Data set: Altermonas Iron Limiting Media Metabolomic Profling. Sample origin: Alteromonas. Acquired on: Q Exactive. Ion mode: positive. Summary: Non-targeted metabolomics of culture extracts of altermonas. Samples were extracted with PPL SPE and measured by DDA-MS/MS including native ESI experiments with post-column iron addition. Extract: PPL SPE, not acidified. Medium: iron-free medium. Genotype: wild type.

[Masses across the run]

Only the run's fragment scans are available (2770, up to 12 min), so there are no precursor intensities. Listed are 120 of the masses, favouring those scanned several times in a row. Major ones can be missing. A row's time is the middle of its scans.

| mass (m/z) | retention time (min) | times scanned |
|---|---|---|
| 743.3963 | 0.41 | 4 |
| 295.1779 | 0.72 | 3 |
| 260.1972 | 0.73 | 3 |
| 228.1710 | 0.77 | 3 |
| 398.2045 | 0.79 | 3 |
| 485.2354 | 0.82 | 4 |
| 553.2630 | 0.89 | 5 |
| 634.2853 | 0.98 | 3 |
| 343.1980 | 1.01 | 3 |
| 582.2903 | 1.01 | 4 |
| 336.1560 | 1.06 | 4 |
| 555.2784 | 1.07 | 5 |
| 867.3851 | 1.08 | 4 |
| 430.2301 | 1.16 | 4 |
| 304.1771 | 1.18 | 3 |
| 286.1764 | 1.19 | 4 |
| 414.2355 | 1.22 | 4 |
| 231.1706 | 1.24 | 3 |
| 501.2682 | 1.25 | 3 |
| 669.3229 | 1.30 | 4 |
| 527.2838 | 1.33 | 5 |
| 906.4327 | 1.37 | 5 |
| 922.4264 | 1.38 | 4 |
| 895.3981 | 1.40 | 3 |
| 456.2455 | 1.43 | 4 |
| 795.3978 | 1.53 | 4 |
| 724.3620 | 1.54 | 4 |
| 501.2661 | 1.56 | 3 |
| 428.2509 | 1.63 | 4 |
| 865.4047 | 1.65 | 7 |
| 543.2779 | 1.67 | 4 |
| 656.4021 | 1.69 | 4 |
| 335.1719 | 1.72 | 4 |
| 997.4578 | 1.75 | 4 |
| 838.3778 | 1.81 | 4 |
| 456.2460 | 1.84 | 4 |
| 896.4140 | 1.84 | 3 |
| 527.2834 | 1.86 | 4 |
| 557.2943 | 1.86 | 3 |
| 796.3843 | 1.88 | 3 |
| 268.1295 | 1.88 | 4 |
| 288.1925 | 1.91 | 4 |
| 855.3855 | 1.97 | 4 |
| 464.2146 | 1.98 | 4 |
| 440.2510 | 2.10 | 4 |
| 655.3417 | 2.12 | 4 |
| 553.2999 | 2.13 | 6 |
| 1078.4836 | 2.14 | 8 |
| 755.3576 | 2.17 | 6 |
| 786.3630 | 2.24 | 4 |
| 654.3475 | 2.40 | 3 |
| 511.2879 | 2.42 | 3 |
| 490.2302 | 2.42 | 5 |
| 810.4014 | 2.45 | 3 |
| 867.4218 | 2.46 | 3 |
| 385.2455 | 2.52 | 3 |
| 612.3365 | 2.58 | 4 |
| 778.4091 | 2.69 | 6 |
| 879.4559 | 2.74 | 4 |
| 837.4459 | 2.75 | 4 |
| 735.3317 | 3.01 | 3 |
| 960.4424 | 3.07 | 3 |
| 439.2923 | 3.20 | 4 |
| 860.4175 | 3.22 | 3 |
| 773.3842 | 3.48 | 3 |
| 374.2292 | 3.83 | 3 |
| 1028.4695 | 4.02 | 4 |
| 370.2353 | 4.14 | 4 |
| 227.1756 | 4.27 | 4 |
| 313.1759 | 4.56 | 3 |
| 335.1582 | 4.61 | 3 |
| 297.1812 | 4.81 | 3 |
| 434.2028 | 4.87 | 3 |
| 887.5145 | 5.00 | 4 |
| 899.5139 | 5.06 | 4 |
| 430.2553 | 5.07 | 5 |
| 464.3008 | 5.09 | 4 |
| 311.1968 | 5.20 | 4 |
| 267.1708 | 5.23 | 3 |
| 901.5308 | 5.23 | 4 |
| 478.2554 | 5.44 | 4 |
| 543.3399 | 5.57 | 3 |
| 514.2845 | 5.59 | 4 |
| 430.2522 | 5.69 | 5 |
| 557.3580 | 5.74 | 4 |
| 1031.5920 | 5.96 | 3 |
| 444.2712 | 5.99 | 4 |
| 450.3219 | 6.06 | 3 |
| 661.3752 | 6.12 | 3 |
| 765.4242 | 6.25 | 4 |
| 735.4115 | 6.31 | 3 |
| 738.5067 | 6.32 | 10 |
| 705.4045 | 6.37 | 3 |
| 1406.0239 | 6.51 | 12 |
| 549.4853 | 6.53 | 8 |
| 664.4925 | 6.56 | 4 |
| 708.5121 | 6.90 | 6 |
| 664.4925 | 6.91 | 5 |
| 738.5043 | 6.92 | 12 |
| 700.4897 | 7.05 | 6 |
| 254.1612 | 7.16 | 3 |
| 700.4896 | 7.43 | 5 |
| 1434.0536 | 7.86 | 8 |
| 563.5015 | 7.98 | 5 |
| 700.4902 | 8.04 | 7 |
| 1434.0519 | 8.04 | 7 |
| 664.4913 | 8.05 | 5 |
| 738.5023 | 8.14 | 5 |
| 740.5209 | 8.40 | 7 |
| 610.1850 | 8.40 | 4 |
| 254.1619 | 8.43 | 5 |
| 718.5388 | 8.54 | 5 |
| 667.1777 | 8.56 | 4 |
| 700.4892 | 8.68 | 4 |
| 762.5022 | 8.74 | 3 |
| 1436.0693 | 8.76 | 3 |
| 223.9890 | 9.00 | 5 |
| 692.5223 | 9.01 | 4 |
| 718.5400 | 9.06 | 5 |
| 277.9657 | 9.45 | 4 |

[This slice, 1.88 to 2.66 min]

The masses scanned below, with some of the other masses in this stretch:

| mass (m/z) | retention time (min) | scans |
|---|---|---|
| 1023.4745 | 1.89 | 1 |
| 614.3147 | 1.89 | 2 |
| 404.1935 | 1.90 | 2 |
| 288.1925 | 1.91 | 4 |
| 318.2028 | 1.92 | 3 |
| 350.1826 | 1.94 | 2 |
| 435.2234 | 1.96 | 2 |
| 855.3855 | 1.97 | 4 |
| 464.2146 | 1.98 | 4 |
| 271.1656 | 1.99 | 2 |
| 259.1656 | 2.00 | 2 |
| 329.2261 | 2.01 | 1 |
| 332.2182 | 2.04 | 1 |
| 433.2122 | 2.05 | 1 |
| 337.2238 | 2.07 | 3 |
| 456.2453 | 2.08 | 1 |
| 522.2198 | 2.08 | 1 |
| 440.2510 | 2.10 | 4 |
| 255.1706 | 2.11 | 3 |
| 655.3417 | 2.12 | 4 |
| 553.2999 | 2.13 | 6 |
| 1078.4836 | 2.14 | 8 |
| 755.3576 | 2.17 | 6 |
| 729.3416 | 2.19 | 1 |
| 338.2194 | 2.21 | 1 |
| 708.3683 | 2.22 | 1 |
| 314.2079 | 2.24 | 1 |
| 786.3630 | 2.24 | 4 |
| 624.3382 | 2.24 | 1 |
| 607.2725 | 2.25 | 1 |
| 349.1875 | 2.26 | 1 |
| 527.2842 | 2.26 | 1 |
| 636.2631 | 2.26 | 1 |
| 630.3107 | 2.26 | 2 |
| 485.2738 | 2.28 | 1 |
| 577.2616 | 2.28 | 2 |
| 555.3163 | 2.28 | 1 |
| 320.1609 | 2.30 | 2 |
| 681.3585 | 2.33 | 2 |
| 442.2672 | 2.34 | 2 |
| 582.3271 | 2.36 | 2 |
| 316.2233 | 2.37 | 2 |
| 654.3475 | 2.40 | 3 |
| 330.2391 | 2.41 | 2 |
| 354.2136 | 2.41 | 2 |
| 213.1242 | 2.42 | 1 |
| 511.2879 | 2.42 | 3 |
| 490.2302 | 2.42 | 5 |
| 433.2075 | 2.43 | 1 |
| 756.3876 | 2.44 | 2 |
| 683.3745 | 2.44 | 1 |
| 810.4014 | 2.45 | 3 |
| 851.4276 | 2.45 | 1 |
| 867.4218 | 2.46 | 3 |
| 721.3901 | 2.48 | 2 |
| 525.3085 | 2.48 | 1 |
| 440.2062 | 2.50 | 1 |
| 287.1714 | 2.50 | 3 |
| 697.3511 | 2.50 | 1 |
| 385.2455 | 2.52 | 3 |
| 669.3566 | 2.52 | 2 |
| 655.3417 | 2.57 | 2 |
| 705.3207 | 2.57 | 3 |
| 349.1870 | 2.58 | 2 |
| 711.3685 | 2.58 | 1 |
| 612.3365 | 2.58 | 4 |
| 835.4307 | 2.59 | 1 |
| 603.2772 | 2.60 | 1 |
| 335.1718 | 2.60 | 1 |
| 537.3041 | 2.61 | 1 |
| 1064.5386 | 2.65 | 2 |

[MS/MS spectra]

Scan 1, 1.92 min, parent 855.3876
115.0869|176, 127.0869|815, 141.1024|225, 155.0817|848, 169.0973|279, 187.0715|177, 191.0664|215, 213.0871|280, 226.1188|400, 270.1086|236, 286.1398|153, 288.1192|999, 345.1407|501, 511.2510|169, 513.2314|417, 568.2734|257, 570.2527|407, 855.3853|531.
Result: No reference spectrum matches. No formula scored well. Low-mass fragments fit 169.0973 C8H13N2O2+, 155.0817 C7H11N2O2+, 141.1024 C7H13N2O+, 127.0869 C6H11N2O+, 115.0869 C5H11N2O+.

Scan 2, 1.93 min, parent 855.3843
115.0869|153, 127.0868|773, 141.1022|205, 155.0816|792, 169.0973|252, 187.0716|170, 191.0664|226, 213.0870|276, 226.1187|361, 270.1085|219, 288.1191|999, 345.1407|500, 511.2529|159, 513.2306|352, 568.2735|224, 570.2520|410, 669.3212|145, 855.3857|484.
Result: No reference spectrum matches. No formula scored well. Low-mass fragments fit 169.0973 C8H13N2O2+, 155.0816 C7H11N2O2+, 141.1022 C7H13N2O+, 127.0868 C6H11N2O+, 115.0869 C5H11N2O+.

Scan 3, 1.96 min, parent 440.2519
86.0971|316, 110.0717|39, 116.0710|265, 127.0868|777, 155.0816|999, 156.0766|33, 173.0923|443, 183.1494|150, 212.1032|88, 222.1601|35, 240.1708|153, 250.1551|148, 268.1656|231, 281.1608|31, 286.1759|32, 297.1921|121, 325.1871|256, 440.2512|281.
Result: Tentatively CC(C)CC(NC(=O)C1CCCN1C(=O)CN)C(=O)NCC(=O)N1CCCC1C(=O)O or a related isomer (C20H33N5O6, [M+H]+).
Fragment ions: m/z 86.0971 C5H12N+ | m/z 116.0710 C5H10NO2+ | m/z 127.0868 C6H11N2O+ | m/z 155.0816 C7H11N2O2+ | m/z 173.0923 C7H13N2O3+ | m/z 183.1494 C10H19N2O+ | m/z 212.1032 C9H14N3O3+ | m/z 240.1708 C12H22N3O2+ | m/z 250.1551 C13H20N3O2+ | m/z 268.1656 C13H22N3O3+ | m/z 297.1921 C14H25N4O3+ | m/z 325.1871 C15H25N4O4+ | m/z 440.2512 C20H34N5O6+ precursor

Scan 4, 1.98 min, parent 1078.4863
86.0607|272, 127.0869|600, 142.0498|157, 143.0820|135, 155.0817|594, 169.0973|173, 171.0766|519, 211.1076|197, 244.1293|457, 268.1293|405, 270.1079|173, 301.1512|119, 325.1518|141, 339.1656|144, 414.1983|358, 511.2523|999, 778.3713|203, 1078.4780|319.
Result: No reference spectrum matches. No formula scored well. Low-mass fragments fit 171.0766 C7H11N2O3+, 169.0973 C8H13N2O2+, 155.0817 C7H11N2O2+, 143.0820 C6H11N2O2+, 142.0498 C6H8NO3+, 127.0869 C6H11N2O+, 86.0607 C4H8NO+.

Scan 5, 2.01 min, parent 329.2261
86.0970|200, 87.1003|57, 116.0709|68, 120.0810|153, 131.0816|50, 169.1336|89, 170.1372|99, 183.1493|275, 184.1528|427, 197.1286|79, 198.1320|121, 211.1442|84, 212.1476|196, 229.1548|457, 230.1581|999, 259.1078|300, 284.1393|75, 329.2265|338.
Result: The ion is C16H30N3O4+. What was isolated is the M+1 isotope of that ion.

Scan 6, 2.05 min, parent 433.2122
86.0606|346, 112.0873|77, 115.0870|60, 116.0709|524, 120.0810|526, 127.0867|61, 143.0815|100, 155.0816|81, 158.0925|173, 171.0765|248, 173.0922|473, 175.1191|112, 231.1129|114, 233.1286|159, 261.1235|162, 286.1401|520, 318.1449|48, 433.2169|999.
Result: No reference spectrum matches. Formula candidates: C18H33N4O6S+ 0.53. If right, neutral C18H32N4O6S, [M+H]+. Assuming C18H33N4O6S+: fragments: 318.1449 C16H20N3O4+, 286.1401 C12H20N3O5+, 233.1286 C13H17N2O2+, 231.1129 C13H15N2O2+, 175.1191 C6H15N4O2+, 173.0922 C7H13N2O3+, 171.0765 C7H11N2O3+, 158.0925 C6H12N3O2+, 155.0816 C7H11N2O2+, 143.0815 C6H11N2O2+, 127.0867 C6H11N2O+, 120.0810 C8H10N+, 116.0709 C5H10NO2+, 115.0870 C5H11N2O+, 112.0873 C5H10N3+, 86.0606 C4H8NO+.

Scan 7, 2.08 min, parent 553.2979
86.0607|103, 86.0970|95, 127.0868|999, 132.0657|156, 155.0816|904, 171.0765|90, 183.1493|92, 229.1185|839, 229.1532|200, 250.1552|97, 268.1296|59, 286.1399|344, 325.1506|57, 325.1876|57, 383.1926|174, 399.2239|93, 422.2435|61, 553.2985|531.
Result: Ion C25H41N6O8+, likely [M+H]+ of C25H40N6O8; structure open.
Fragment ions: m/z 86.0607 C4H8NO+ | m/z 86.0970 C5H12N+ | m/z 127.0868 C6H11N2O+ | m/z 132.0657 C5H10NO3+ | m/z 155.0816 C7H11N2O2+ | m/z 171.0765 C7H11N2O3+ | m/z 183.1493 C10H19N2O+ | m/z 229.1185 C10H17N2O4+ | m/z 250.1552 C13H20N3O2+ | m/z 268.1296 C12H18N3O4+ | m/z 286.1399 C12H20N3O5+ | m/z 325.1506 C14H21N4O5+ | m/z 325.1876 C15H25N4O4+ | m/z 383.1926 C17H27N4O6+ | m/z 399.2239 C18H31N4O6+ | m/z 553.2985 C25H41N6O8+ precursor

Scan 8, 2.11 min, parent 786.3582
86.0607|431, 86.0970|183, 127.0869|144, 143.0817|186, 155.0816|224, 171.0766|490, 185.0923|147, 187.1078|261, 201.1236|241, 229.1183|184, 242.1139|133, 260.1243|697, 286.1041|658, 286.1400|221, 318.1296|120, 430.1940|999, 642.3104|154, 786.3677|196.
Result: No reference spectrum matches. No formula scored well. Low-mass fragments fit 171.0766 C7H11N2O3+, 155.0816 C7H11N2O2+, 143.0817 C6H11N2O2+, 127.0869 C6H11N2O+, 86.0970 C5H12N+, 86.0607 C4H8NO+. Possible markers: 86.0970 (leucine or isoleucine immonium).

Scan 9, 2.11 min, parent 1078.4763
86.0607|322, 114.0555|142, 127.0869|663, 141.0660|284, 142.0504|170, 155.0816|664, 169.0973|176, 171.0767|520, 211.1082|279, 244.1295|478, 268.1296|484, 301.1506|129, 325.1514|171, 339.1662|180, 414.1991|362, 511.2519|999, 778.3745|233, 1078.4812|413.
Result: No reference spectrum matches. No formula scored well. Low-mass fragments fit 171.0767 C7H11N2O3+, 169.0973 C8H13N2O2+, 155.0816 C7H11N2O2+, 142.0504 C6H8NO3+, 141.0660 C6H9N2O2+, 127.0869 C6H11N2O+, 114.0555 C5H8NO2+, 86.0607 C4H8NO+.

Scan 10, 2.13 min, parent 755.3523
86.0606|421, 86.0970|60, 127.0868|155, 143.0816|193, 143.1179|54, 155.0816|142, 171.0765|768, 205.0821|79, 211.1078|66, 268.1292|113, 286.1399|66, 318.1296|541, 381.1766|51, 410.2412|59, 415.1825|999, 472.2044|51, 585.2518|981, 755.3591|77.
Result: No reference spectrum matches. No formula scored well. Low-mass fragments fit 171.0765 C7H11N2O3+, 155.0816 C7H11N2O2+, 143.1179 C7H15N2O+, 143.0816 C6H11N2O2+, 127.0868 C6H11N2O+, 86.0970 C5H12N+, 86.0606 C4H8NO+.

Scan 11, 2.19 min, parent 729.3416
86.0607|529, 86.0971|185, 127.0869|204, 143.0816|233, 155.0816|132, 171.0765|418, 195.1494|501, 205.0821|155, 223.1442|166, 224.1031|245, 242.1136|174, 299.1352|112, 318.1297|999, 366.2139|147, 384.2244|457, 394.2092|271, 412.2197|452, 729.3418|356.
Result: Best ion formula, uncertain: C30H49N8O13+.
Fragment ions: m/z 86.0607 C4H8NO+ | m/z 86.0971 C5H12N+ | m/z 127.0869 C6H11N2O+ | m/z 143.0816 C6H11N2O2+ | m/z 155.0816 C7H11N2O2+ | m/z 171.0765 C7H11N2O3+ | m/z 195.1494 C11H19N2O+ | m/z 205.0821 C7H13N2O5+ | m/z 223.1442 C12H19N2O2+ | m/z 224.1031 C10H14N3O3+ | m/z 242.1136 C10H16N3O4+ | m/z 318.1297 C12H20N3O7+ | m/z 729.3418 C30H49N8O13+ precursor

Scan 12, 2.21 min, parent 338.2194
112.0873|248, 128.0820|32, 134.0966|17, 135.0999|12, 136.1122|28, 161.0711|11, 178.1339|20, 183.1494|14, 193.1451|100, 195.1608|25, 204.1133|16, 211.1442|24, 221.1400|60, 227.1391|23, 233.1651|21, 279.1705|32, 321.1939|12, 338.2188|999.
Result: Ion C16H28N5O3+, likely [M+H]+ of C16H27N5O3; structure open.
Possible structures for C16H27N5O3 [M+H]+ (probability): CC(C)C(NC(=O)C1CCCC(C2=CCN(C(=N)N)C2)N1)C(=O)O (in silico) 0.10 | not listed 0.90
Fragment ions: m/z 112.0873 C5H10N3+ | m/z 128.0820 C5H10N3O+ | m/z 134.0966 C9H12N+ | m/z 136.1122 C9H14N+ | m/z 161.0711 C9H9N2O+ | m/z 178.1339 C10H16N3+ | m/z 183.1494 C10H19N2O+ | m/z 193.1451 C10H17N4+ | m/z 195.1608 C10H19N4+ | m/z 204.1133 C11H14N3O+ | m/z 211.1442 C11H19N2O2+ | m/z 227.1391 C11H19N2O3+ | m/z 233.1651 C14H21N2O+ | m/z 279.1705 C15H23N2O3+ (loss of CH5N3) | m/z 338.2188 C16H28N5O3+ precursor

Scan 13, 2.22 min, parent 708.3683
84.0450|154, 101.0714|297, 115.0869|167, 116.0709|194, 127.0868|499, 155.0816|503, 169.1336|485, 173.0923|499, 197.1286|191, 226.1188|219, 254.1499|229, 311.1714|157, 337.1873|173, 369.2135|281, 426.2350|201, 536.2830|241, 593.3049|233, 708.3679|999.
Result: Ion C31H50N9O10+, likely [M+H]+ of C31H49N9O10; structure open.
Fragment ions: m/z 84.0450 C4H6NO+ | m/z 101.0714 C4H9N2O+ | m/z 115.0869 C5H11N2O+ | m/z 116.0709 C5H10NO2+ | m/z 127.0868 C6H11N2O+ | m/z 155.0816 C7H11N2O2+ | m/z 169.1336 C9H17N2O+ | m/z 173.0923 C7H13N2O3+ | m/z 197.1286 C10H17N2O2+ | m/z 226.1188 C10H16N3O3+ | m/z 254.1499 C12H20N3O3+ | m/z 536.2830 C24H38N7O7+ | m/z 593.3049 C26H41N8O8+ | m/z 708.3679 C31H50N9O10+ precursor

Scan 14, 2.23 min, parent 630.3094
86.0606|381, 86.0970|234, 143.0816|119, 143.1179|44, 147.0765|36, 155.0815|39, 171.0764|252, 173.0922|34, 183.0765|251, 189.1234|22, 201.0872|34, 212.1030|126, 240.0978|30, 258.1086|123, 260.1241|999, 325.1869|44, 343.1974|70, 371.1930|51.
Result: Ion C26H44N7O11+, likely [M+H]+ of C26H43N7O11; structure open.
Fragment ions: m/z 86.0606 C4H8NO+ | m/z 86.0970 C5H12N+ | m/z 143.0816 C6H11N2O2+ | m/z 143.1179 C7H15N2O+ | m/z 171.0764 C7H11N2O3+ | m/z 183.0765 C8H11N2O3+ | m/z 212.1030 C9H14N3O3+ | m/z 258.1086 C10H16N3O5+ | m/z 260.1241 C10H18N3O5+

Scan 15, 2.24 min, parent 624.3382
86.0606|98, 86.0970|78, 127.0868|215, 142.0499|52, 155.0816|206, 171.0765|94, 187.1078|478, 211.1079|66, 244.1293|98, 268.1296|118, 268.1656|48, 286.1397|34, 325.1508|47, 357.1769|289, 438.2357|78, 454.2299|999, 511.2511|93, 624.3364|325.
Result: Ion C28H46N7O9+, likely [M+H]+ of C28H45N7O9; structure open.
Fragment ions: m/z 86.0606 C4H8NO+ | m/z 86.0970 C5H12N+ | m/z 127.0868 C6H11N2O+ | m/z 142.0499 C6H8NO3+ | m/z 155.0816 C7H11N2O2+ | m/z 171.0765 C7H11N2O3+ | m/z 187.1078 C8H15N2O3+ | m/z 211.1079 C10H15N2O3+ | m/z 244.1293 C10H18N3O4+ | m/z 268.1296 C12H18N3O4+ | m/z 268.1656 C13H22N3O3+ | m/z 357.1769 C15H25N4O6+ | m/z 438.2357 C20H32N5O6+ | m/z 454.2299 C20H32N5O7+ | m/z 511.2511 C22H35N6O8+ | m/z 624.3364 C28H46N7O9+ precursor

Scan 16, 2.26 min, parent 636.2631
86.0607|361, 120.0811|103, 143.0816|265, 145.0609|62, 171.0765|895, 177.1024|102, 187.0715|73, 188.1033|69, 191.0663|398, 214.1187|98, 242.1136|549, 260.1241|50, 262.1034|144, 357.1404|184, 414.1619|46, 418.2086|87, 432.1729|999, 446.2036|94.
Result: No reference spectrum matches. No formula scored well. Low-mass fragments fit 171.0765 C7H11N2O3+, 145.0609 C5H9N2O3+, 143.0816 C6H11N2O2+, 120.0811 C8H10N+, 86.0607 C4H8NO+.

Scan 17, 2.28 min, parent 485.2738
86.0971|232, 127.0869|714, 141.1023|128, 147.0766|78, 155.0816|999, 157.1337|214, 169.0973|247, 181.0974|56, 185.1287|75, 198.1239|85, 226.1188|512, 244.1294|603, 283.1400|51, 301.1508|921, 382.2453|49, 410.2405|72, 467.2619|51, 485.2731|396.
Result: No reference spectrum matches. Formula candidates: C24H38N4NaO5+ 0.19. Low-mass fragments fit 169.0973 C8H13N2O2+, 157.1337 C8H17N2O+, 155.0816 C7H11N2O2+, 147.0766 C5H11N2O3+, 141.1023 C7H13N2O+, 127.0869 C6H11N2O+, 86.0971 C5H12N+. Possible markers: 86.0971 (leucine or isoleucine immonium).

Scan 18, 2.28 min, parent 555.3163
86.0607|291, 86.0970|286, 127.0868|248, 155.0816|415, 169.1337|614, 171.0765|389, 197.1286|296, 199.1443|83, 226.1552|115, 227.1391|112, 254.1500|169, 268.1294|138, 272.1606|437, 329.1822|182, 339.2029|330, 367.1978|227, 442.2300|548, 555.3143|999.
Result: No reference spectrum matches. No formula scored well. Low-mass fragments fit 171.0765 C7H11N2O3+, 169.1337 C9H17N2O+, 155.0816 C7H11N2O2+, 127.0868 C6H11N2O+, 86.0970 C5H12N+, 86.0607 C4H8NO+. Possible markers: 86.0970 (leucine or isoleucine immonium).

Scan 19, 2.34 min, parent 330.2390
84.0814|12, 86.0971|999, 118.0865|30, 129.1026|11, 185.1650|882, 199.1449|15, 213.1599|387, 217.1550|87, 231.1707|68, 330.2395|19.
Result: Tentatively Ile-Val-Val, CCC(C)C(N)C(=O)NC(C(=O)NC(C(=O)O)C(C)C)C(C)C or a related isomer (C16H31N3O4, [M+H]+).
Possible structures for C16H31N3O4 [M+H]+ (probability): Ile-Val-Val, CCC(C)C(N)C(=O)NC(C(=O)NC(C(=O)O)C(C)C)C(C)C 0.13 | Leu-Val-Val, CC(C)CC(N)C(=O)NC(C(=O)NC(C(=O)O)C(C)C)C(C)C 0.13 | Val-Leu-Val, CC(C)CC(NC(=O)C(N)C(C)C)C(=O)NC(C(=O)O)C(C)C 0.03 | not listed 0.71
Fragment ions: m/z 86.0971 C5H12N+ | m/z 185.1650 C10H21N2O+ | m/z 213.1599 C11H21N2O2+ | m/z 217.1550 C10H21N2O3+ | m/z 231.1707 C11H23N2O3+ (loss of C5H9NO) | m/z 330.2395 C16H32N3O4+ precursor

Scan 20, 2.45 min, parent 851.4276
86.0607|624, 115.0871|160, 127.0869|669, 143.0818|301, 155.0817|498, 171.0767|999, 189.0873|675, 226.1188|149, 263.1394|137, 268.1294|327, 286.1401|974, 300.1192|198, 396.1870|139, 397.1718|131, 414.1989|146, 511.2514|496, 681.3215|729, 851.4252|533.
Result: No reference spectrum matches. No formula scored well. Low-mass fragments fit 171.0767 C7H11N2O3+, 155.0817 C7H11N2O2+, 143.0818 C6H11N2O2+, 127.0869 C6H11N2O+, 115.0871 C5H11N2O+, 86.0607 C4H8NO+.

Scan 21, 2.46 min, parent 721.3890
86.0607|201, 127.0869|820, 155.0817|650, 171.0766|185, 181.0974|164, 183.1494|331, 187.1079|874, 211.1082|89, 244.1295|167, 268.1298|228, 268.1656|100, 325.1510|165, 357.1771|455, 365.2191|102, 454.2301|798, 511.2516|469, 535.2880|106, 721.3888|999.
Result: Ion C33H53N8O10+, likely [M+H]+ of C33H52N8O10; structure open.
Possible structures for C33H52N8O10 [M+H]+ (probability): CC(C)CC(NC(=O)C1CCCN1)C(=O)NCC(=O)N1CCCC1C(=O)N1CC(O)CC1C(=O)NCC(=O)N1CCCC1C(=O)NC(C)C(=O)O (in silico) 0.12 | CCC(C)C(NC(=O)C1CCCN1)C(=O)NCC(=O)N1CCCC1C(=O)N1CC(O)CC1C(=O)NCC(=O)N1CCCC1C(=O)NC(C)C(=O)O (in silico) 0.03 | not listed 0.85
Fragment ions: m/z 86.0607 C4H8NO+ | m/z 127.0869 C6H11N2O+ | m/z 155.0817 C7H11N2O2+ | m/z 171.0766 C7H11N2O3+ | m/z 181.0974 C9H13N2O2+ | m/z 183.1494 C10H19N2O+ | m/z 187.1079 C8H15N2O3+ | m/z 211.1082 C10H15N2O3+ | m/z 244.1295 C10H18N3O4+ | m/z 268.1298 C12H18N3O4+ | m/z 268.1656 C13H22N3O3+ | m/z 454.2301 C20H32N5O7+ | m/z 511.2516 C22H35N6O8+ | m/z 535.2880 C25H39N6O7+ | m/z 721.3888 C33H53N8O10+ precursor

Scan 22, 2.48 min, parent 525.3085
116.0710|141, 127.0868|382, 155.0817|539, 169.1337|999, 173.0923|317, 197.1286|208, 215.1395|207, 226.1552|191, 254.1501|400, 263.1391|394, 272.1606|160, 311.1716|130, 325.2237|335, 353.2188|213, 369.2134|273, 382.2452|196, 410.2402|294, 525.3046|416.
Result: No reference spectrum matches. No formula scored well. Low-mass fragments fit 173.0923 C7H13N2O3+, 169.1337 C9H17N2O+, 155.0817 C7H11N2O2+, 127.0868 C6H11N2O+, 116.0710 C5H10NO2+.

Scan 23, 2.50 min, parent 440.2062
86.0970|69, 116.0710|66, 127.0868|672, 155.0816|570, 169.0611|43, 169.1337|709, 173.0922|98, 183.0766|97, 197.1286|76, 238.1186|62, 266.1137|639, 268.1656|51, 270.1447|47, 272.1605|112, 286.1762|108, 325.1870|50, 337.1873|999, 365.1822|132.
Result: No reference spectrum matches. Formula candidates: C20H31ClN5O4+ 0.08. Low-mass fragments fit 173.0922 C7H13N2O3+, 169.1337 C9H17N2O+, 155.0816 C7H11N2O2+, 127.0868 C6H11N2O+, 116.0710 C5H10NO2+, 86.0970 C5H12N+.

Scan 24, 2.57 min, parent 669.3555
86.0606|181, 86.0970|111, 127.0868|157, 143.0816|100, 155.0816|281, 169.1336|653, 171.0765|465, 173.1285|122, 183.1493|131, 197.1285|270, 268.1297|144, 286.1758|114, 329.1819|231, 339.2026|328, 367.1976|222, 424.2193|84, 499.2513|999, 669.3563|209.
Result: Ion C29H49N8O10+, likely [M+H]+ of C29H48N8O10; structure open. A better scan would help confirm this.
Fragment ions: m/z 86.0606 C4H8NO+ | m/z 86.0970 C5H12N+ | m/z 127.0868 C6H11N2O+ | m/z 143.0816 C6H11N2O2+ | m/z 155.0816 C7H11N2O2+ | m/z 169.1336 C9H17N2O+ | m/z 171.0765 C7H11N2O3+ | m/z 173.1285 C8H17N2O2+ | m/z 183.1493 C10H19N2O+ | m/z 197.1285 C10H17N2O2+ | m/z 268.1297 C12H18N3O4+ | m/z 286.1758 C13H24N3O4+ | m/z 499.2513 C21H35N6O8+ | m/z 669.3563 C29H49N8O10+ precursor

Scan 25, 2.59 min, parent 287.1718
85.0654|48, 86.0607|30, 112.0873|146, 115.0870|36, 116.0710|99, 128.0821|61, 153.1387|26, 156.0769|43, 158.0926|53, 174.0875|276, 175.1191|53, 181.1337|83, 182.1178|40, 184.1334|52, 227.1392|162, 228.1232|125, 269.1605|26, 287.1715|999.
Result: Ion C12H23N4O4+, likely [M+H]+ of C12H22N4O4; structure open.
Fragment ions: m/z 85.0654 C5H9O+ | m/z 86.0607 C4H8NO+ | m/z 112.0873 C5H10N3+ | m/z 115.0870 C5H11N2O+ | m/z 116.0710 C5H10NO2+ | m/z 128.0821 C5H10N3O+ | m/z 153.1387 C9H17N2+ | m/z 156.0769 C6H10N3O2+ | m/z 158.0926 C6H12N3O2+ | m/z 174.0875 C6H12N3O3+ | m/z 175.1191 C6H15N4O2+ | m/z 181.1337 C10H17N2O+ | m/z 182.1178 C10H16NO2+ | m/z 184.1334 C10H18NO2+ | m/z 227.1392 C11H19N2O3+ (loss of CH4N2O) | m/z 228.1232 C11H18NO4+ (loss of CH5N3) | m/z 269.1605 C12H21N4O3+ (loss of H2O) | m/z 287.1715 C12H23N4O4+ precursor

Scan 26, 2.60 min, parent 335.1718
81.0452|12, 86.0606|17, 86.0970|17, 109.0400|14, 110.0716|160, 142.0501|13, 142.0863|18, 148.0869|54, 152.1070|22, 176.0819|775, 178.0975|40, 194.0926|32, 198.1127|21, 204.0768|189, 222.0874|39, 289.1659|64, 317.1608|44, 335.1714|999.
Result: The ion is C16H23N4O4+.
Fragment ions: m/z 110.0716 C5H8N3+ | m/z 148.0869 C8H10N3+ | m/z 176.0819 C9H10N3O+ | m/z 178.0975 C9H12N3O+ | m/z 194.0926 C9H12N3O2+ | m/z 204.0768 C10H10N3O2+ | m/z 222.0874 C10H12N3O3+ | m/z 289.1659 C15H21N4O2+ (loss of CH2O2) | m/z 317.1608 C16H21N4O3+ (loss of H2O) | m/z 335.1714 C16H23N4O4+ precursor

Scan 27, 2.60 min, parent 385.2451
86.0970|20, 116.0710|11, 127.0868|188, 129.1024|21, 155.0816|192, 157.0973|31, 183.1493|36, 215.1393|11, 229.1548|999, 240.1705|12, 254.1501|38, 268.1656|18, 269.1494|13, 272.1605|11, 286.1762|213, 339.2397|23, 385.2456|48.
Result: Ion C18H33N4O5+, likely [M+H]+ of C18H32N4O5; structure open.
Possible structures for C18H32N4O5 [M+H]+ (probability): CCC(C)C(NC(=O)C1CCCN1C(=O)CNC(=O)C(N)C(C)C)C(=O)O (in silico) 0.12 | CC(C)CC(NC(=O)C1CCCN1C(=O)CNC(=O)C(N)C(C)C)C(=O)O (in silico) 0.07 | not listed 0.81
Fragment ions: m/z 127.0868 C6H11N2O+ | m/z 155.0816 C7H11N2O2+ | m/z 229.1548 C11H21N2O3+ | m/z 286.1762 C13H24N3O4+ (loss of C5H9NO) | m/z 385.2456 C18H33N4O5+ precursor

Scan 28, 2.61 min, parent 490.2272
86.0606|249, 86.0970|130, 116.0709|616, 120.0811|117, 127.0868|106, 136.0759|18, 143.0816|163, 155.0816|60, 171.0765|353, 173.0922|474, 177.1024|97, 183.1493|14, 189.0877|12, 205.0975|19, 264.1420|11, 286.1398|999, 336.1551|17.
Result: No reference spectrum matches. No formula scored well. Low-mass fragments fit 173.0922 C7H13N2O3+, 171.0765 C7H11N2O3+, 155.0816 C7H11N2O2+, 143.0816 C6H11N2O2+, 127.0868 C6H11N2O+, 120.0811 C8H10N+, 116.0709 C5H10NO2+, 86.0970 C5H12N+, 86.0606 C4H8NO+.

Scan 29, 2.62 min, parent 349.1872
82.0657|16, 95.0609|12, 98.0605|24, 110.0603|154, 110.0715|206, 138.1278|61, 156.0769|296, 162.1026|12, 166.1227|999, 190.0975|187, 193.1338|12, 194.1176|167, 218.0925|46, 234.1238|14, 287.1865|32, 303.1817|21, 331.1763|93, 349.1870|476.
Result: The ion is C17H25N4O4+.
Fragment ions: m/z 110.0603 C6H8NO+ | m/z 110.0715 C5H8N3+ | m/z 138.1278 C9H16N+ | m/z 156.0769 C6H10N3O2+ | m/z 166.1227 C10H16NO+ | m/z 190.0975 C10H12N3O+ | m/z 194.1176 C11H16NO2+ | m/z 218.0925 C11H12N3O2+ | m/z 331.1763 C17H23N4O3+ (loss of H2O) | m/z 349.1870 C17H25N4O4+ precursor

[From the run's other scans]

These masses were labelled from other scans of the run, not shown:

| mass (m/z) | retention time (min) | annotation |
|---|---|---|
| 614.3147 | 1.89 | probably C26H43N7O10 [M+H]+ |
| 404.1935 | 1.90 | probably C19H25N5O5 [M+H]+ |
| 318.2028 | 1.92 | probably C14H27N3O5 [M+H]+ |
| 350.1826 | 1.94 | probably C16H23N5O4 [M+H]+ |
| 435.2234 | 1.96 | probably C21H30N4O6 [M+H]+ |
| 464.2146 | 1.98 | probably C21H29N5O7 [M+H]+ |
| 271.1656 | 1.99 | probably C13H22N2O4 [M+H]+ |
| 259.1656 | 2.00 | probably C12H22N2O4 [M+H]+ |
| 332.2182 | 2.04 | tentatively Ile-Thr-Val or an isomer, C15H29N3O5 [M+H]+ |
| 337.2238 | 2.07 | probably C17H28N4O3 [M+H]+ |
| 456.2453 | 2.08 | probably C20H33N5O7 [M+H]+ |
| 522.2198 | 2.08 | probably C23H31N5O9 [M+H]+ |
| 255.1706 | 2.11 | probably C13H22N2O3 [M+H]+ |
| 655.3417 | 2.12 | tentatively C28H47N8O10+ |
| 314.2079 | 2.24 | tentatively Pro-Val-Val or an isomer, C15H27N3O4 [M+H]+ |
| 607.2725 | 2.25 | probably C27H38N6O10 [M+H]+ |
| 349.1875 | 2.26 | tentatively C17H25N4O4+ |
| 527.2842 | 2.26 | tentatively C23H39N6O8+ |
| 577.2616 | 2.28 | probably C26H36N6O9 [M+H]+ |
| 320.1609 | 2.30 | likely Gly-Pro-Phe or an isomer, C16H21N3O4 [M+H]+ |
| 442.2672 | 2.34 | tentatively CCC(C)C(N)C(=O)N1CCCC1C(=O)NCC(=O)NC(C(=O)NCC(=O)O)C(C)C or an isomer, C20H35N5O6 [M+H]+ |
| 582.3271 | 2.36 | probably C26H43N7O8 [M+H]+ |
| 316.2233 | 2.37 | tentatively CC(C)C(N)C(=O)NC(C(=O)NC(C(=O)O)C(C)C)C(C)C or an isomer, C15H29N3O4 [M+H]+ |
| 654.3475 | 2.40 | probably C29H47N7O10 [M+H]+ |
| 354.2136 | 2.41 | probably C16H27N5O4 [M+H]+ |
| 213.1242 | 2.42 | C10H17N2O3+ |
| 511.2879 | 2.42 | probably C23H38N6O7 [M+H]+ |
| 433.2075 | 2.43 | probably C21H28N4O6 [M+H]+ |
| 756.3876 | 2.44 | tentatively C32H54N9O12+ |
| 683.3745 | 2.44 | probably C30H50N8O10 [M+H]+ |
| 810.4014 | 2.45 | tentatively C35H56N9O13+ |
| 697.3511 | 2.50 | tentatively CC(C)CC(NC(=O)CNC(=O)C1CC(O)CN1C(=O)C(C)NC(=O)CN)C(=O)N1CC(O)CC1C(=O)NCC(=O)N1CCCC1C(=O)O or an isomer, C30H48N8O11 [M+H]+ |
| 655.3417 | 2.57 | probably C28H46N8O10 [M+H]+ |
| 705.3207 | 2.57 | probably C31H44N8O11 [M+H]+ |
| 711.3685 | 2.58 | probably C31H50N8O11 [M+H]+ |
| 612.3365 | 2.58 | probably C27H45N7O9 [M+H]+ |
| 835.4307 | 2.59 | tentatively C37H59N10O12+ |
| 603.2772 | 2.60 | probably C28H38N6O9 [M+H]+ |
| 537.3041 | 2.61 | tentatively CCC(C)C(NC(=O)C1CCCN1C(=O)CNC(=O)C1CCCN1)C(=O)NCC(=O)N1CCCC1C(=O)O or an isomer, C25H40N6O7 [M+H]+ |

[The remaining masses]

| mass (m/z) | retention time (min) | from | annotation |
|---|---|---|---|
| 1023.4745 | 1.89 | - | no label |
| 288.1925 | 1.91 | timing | probably [M+NH4]+ of the molecule that gives 271.1656 (C13H22N2O4) |
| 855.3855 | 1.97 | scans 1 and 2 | no label |
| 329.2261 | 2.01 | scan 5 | perhaps an isotope peak of C16H30N3O4+ |
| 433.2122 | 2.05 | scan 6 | no label |
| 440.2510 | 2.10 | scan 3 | tentatively CC(C)CC(NC(=O)C1CCCN1C(=O)CN)C(=O)NCC(=O)N1CCCC1C(=O)O or an isomer, C20H33N5O6 [M+H]+ |
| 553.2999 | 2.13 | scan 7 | probably C25H40N6O8 [M+H]+ |
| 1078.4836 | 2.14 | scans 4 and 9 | no label |
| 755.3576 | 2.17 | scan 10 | no label |
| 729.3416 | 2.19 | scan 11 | tentatively C30H49N8O13+ |
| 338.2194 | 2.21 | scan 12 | probably C16H27N5O3 [M+H]+ |
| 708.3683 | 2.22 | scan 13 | probably C31H49N9O10 [M+H]+ |
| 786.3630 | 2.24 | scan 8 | no label |
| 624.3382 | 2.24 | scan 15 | probably C28H45N7O9 [M+H]+ |
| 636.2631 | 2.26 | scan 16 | no label |
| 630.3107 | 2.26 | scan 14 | probably C26H43N7O11 [M+H]+ |
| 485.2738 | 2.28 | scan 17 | no label |
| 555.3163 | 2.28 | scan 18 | no label |
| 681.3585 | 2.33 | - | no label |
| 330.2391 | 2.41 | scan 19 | tentatively Ile-Val-Val or an isomer, C16H31N3O4 [M+H]+ |
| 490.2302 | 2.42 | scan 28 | no label |
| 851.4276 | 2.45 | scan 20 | no label |
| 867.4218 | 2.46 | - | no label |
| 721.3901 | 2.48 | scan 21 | probably C33H52N8O10 [M+H]+ |
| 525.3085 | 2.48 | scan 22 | no label |
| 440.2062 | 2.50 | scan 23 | no label |
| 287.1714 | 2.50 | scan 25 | probably C12H22N4O4 [M+H]+ |
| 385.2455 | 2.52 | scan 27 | probably C18H32N4O5 [M+H]+ |
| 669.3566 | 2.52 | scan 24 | probably C29H48N8O10 [M+H]+ |
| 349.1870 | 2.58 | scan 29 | C17H25N4O4+ |
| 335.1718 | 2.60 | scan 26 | C16H23N4O4+ |
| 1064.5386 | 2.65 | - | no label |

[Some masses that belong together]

- At 1.99 min, 2 masses probably come from one molecule, C13H22N2O4: 271.1656 [M+H]+ and 288.1925 [M+NH4]+.